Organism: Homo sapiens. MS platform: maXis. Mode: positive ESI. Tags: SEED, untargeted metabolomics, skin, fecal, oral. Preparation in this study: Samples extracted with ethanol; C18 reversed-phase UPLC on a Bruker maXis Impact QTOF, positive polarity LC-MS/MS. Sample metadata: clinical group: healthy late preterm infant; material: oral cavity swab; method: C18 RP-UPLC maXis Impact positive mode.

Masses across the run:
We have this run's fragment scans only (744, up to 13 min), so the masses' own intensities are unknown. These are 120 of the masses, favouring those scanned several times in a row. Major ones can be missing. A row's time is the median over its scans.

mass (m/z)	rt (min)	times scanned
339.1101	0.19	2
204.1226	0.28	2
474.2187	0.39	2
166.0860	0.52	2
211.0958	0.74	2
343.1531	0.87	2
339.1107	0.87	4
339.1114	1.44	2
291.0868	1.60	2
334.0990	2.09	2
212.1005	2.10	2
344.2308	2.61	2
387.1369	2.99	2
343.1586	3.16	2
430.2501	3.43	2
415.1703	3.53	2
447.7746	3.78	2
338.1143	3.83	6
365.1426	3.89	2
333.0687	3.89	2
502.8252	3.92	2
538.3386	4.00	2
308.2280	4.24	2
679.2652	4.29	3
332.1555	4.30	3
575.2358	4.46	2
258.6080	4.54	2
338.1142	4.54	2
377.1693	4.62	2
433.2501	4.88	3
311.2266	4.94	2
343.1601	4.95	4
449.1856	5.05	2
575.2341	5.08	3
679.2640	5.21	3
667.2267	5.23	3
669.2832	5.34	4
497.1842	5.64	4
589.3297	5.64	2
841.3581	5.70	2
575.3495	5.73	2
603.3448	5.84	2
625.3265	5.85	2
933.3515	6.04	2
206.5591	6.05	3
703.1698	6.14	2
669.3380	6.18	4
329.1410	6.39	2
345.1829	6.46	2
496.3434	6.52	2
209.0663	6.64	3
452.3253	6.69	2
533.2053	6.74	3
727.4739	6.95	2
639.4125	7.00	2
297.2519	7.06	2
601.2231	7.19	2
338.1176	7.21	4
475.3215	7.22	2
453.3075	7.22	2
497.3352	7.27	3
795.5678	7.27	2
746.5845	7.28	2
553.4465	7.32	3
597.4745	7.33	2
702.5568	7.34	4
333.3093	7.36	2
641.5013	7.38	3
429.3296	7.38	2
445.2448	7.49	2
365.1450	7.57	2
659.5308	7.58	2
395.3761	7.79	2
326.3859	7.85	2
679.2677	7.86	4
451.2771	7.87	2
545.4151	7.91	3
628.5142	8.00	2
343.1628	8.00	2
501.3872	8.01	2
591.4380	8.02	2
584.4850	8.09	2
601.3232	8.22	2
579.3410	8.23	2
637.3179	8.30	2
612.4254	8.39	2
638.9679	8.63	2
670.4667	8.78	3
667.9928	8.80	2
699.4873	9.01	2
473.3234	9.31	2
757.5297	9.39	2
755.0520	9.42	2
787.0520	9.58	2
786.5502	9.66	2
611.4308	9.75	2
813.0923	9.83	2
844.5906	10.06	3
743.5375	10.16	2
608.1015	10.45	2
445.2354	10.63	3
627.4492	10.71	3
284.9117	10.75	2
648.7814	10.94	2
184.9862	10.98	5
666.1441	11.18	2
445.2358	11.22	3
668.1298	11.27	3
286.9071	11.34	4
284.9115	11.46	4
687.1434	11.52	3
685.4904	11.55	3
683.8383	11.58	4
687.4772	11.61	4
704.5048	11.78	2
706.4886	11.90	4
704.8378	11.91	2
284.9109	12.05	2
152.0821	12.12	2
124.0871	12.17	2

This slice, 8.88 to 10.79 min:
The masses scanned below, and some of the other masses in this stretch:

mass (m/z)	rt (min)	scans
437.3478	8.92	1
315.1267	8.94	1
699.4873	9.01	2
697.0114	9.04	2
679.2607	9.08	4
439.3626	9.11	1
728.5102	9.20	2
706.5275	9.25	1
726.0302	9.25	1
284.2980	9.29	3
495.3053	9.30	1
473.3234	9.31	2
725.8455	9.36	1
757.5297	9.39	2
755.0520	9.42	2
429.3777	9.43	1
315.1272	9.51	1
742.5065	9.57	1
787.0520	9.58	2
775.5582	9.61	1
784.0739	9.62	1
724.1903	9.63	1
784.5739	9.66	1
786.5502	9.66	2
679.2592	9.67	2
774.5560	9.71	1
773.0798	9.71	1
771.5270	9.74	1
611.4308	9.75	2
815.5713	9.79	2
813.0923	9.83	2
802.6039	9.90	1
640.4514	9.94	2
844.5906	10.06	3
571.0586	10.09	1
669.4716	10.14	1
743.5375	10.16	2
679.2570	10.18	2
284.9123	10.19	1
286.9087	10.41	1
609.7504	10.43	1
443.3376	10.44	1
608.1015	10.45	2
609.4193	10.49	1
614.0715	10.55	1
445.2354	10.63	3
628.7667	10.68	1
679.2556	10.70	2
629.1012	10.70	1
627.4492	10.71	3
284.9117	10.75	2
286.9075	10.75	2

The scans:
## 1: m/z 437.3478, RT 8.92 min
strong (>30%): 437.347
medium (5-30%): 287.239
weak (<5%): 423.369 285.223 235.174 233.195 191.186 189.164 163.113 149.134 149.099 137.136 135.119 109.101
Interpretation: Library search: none. No confident formula. Small ions: 149.134 C11H17+.

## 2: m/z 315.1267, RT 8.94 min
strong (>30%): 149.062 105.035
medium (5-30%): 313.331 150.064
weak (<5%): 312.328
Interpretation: Tentative composition C18H19O5+. Much of the strong signal is not assigned to this ion.

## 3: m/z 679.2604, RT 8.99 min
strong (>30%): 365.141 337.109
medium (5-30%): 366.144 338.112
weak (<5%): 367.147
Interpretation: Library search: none. Ranked ion formulas (unconfirmed): C33H43O15+, score 0.54. The first would be C33H42O15 as [M+H]+.

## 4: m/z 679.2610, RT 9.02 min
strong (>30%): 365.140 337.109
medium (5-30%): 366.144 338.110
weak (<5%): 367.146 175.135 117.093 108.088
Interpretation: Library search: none. Ranked ion formulas (unconfirmed): C33H43O15+, score 0.53. The first would be C33H42O15 as [M+H]+. If C33H43O15+: fragments: 365.140 C22H21O5+, 337.109 C20H17O5+.

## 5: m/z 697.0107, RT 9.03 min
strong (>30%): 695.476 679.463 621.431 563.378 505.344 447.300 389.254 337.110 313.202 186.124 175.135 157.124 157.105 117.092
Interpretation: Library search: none. No confident formula. Small ions: 157.124 C9H17O2+.

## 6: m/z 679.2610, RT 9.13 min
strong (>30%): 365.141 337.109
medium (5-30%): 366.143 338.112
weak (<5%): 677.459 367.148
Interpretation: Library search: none. Ranked ion formulas (unconfirmed): C33H43O15+, score 0.42.

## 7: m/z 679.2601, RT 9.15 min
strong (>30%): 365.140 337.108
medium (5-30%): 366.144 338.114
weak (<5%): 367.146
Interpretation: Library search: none. Ranked ion formulas (unconfirmed): C33H43O15+, score 0.40.

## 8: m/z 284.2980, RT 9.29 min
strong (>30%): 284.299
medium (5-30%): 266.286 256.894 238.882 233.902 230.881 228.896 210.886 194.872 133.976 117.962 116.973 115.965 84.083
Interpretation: Likely inorganic or metal-containing ion. Estimated probability 0.80.

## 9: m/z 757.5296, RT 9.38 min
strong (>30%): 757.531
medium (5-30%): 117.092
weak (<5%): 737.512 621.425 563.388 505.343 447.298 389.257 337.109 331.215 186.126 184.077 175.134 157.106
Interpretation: Tentative composition C42H75N2NaO6P+. This ion alone may not settle the call. Estimated probability 0.86.
Peaks:
757.531: C42H75N2NaO6P+ (precursor)
186.126: C11H17NNa+
184.077: C12H10NO+
175.134: C9H19O3+
117.092: C6H13O2+

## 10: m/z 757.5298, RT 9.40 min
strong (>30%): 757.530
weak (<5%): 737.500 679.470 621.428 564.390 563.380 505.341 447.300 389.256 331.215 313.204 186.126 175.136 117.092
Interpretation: Tentative composition C42H75N2NaO6P+. This ion alone may not settle the call. Estimated probability 0.83.
Peaks:
757.530: C42H75N2NaO6P+ (precursor)
117.092: C6H13O2+

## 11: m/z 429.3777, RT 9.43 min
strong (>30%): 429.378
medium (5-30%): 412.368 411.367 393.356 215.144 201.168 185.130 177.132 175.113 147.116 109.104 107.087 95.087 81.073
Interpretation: C29H49O2+; most likely C29H48O2 as [M+H]+. No structure assigned. A better scan would help confirm this. Estimated probability 0.83.
Peaks:
429.378: C29H49O2+ (precursor)
411.367: C29H47O+ loss of H2O
393.356: C29H45+ loss of 2 H2O
215.144: C15H19O+
175.113: C12H15O+
147.116: C11H15+
107.087: C8H11+
95.087: C7H11+
Possible structures for C29H48O2 [M+H]+ (probability):
CCC(CCC(C)C1CCC2C3C(=O)C=C4CC(O)CCC4(C)C3CCC12C)C(C)C 27%
CCC(CCC(C)C1CCC2C3C(C=O)=C4CC(O)CCC4(C)C3CCC12C)C(C)C 8%
Stigmastane-3,6-dione, CCC(CCC(C)C1CCC2C3CC(=O)C4CC(=O)CCC4(C)C3CCC12C)C(C)C 4%
CCC(CCC(C)C1CCC2C3C(=O)C(=O)C4CCCCC4(C)C3CCC12C)C(C)C 3%
something else 58%

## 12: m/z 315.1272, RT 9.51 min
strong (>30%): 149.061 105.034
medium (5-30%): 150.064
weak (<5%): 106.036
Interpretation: [M+H]+ of C18H18O5; probably Diethylene glycol dibenzoate, O=C(OCCOCCOC(=O)c1ccccc1)c1ccccc1 or a near isomer. Estimated probability 0.89.
Peaks:
149.061: C9H9O2+ loss of C9H10O3
105.034: C7H5O+
Possible structures for C18H18O5 [M+H]+ (probability):
Diethylene glycol dibenzoate, O=C(OCCOCCOC(=O)c1ccccc1)c1ccccc1 42%
something else 58%

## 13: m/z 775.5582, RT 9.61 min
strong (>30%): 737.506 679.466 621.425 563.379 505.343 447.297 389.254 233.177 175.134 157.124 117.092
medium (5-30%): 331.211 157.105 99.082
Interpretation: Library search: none. No confident formula.

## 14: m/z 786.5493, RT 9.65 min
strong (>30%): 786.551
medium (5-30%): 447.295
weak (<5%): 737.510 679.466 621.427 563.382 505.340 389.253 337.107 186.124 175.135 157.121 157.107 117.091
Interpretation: Tentative composition C44H78NNaO7P+. This ion alone may not settle the call. Estimated probability 0.71.
Peaks:
786.551: C44H78NNaO7P+ (precursor)
186.124: C11H17NNa+
175.135: C9H19O3+
157.121: C9H17O2+
117.091: C6H13O2+

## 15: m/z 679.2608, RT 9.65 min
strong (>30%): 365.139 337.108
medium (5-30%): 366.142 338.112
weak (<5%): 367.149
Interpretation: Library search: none. Ranked ion formulas (unconfirmed): C33H43O15+, score 0.32.

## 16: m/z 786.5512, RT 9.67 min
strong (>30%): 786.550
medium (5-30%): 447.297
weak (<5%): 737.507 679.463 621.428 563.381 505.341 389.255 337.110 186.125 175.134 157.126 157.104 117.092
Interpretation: Tentative composition C44H78NNaO7P+. This ion alone may not settle the call. Estimated probability 0.60.
Peaks:
786.550: C44H78NNaO7P+ (precursor)
186.125: C11H17NNa+
175.134: C9H19O3+
117.092: C6H13O2+

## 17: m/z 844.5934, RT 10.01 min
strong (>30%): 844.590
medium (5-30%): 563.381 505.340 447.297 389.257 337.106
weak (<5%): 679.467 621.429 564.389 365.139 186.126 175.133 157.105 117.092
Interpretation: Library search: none. No confident formula.

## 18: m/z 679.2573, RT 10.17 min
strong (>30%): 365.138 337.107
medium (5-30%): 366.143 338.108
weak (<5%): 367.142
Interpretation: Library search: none. Ranked ion formulas (unconfirmed): C33H43O15+, score 0.30; C31H44NaO15+, score 0.09.

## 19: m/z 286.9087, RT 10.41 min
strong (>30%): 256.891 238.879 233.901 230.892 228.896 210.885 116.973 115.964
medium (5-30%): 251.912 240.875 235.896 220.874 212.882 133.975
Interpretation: Likely inorganic or metal-containing ion. Estimated probability 0.80.

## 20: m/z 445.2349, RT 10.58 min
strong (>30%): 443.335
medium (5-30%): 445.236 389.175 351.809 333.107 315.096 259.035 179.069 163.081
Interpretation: Tentative composition C20H39NaO7P+. Much of the strong signal is not assigned to this ion.

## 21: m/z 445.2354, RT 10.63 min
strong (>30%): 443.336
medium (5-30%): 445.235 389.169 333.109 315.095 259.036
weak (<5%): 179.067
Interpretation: Tentative composition C20H39NaO7P+. Much of the strong signal is not assigned to this ion.

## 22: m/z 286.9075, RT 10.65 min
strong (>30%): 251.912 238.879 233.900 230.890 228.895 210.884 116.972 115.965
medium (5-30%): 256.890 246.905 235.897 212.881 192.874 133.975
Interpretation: Likely inorganic or metal-containing ion. Estimated probability 0.80.

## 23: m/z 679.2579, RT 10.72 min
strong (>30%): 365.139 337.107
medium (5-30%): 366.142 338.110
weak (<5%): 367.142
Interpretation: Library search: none. Ranked ion formulas (unconfirmed): C33H43O15+, score 0.29; C40H39O10+, score 0.16.

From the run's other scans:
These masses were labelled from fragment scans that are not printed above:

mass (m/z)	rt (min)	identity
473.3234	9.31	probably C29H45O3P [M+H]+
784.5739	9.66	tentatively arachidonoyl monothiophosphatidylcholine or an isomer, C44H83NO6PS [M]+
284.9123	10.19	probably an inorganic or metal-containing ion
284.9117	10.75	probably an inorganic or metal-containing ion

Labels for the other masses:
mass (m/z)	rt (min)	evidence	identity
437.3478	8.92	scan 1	unlabelled
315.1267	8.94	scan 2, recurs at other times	tentatively C18H19O5+ (the spectrum may be mixed) (perhaps background, or a peak's tail)
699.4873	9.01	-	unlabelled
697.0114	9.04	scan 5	unlabelled
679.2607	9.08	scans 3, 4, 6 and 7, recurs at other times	unlabelled (perhaps background, or a peak's tail)
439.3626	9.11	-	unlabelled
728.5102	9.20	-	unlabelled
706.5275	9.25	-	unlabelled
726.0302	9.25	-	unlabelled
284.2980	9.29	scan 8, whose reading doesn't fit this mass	unlabelled
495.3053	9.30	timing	probably [M+Na]+ of the molecule that gives 473.3234 (C29H45O3P)
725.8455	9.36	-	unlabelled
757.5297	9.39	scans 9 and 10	tentatively C42H75N2NaO6P+
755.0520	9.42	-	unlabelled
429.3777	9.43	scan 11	probably C29H48O2 [M+H]+
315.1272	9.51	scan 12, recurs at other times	likely Diethylene glycol dibenzoate or an isomer, C18H18O5 [M+H]+, usually a lab contaminant (perhaps background, or a peak's tail)
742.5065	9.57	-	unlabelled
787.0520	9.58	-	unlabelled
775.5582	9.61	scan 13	unlabelled
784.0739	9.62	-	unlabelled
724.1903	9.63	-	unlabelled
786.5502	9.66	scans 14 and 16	tentatively C44H78NNaO7P+
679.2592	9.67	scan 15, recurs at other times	unlabelled (perhaps background, or a peak's tail)
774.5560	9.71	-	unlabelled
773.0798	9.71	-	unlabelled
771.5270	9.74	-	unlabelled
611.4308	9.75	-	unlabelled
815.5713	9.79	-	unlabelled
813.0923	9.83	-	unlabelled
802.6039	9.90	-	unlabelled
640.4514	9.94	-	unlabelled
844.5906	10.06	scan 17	unlabelled
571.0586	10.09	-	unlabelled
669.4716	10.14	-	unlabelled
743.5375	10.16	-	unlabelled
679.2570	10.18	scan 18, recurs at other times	unlabelled (perhaps background, or a peak's tail)
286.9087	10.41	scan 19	probably an inorganic or metal-containing ion
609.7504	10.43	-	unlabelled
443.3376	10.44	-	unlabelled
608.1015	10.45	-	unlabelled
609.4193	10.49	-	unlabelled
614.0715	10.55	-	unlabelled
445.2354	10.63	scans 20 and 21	tentatively C20H39NaO7P+ (the spectrum may be mixed)
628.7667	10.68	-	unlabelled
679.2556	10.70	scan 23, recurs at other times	unlabelled (perhaps background, or a peak's tail)
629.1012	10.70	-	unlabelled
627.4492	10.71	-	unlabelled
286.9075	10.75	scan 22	probably an inorganic or metal-containing ion

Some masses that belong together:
- At 9.31 min, 2 masses probably come from one molecule, C29H45O3P: 473.3234 [M+H]+ and 495.3053 [M+Na]+.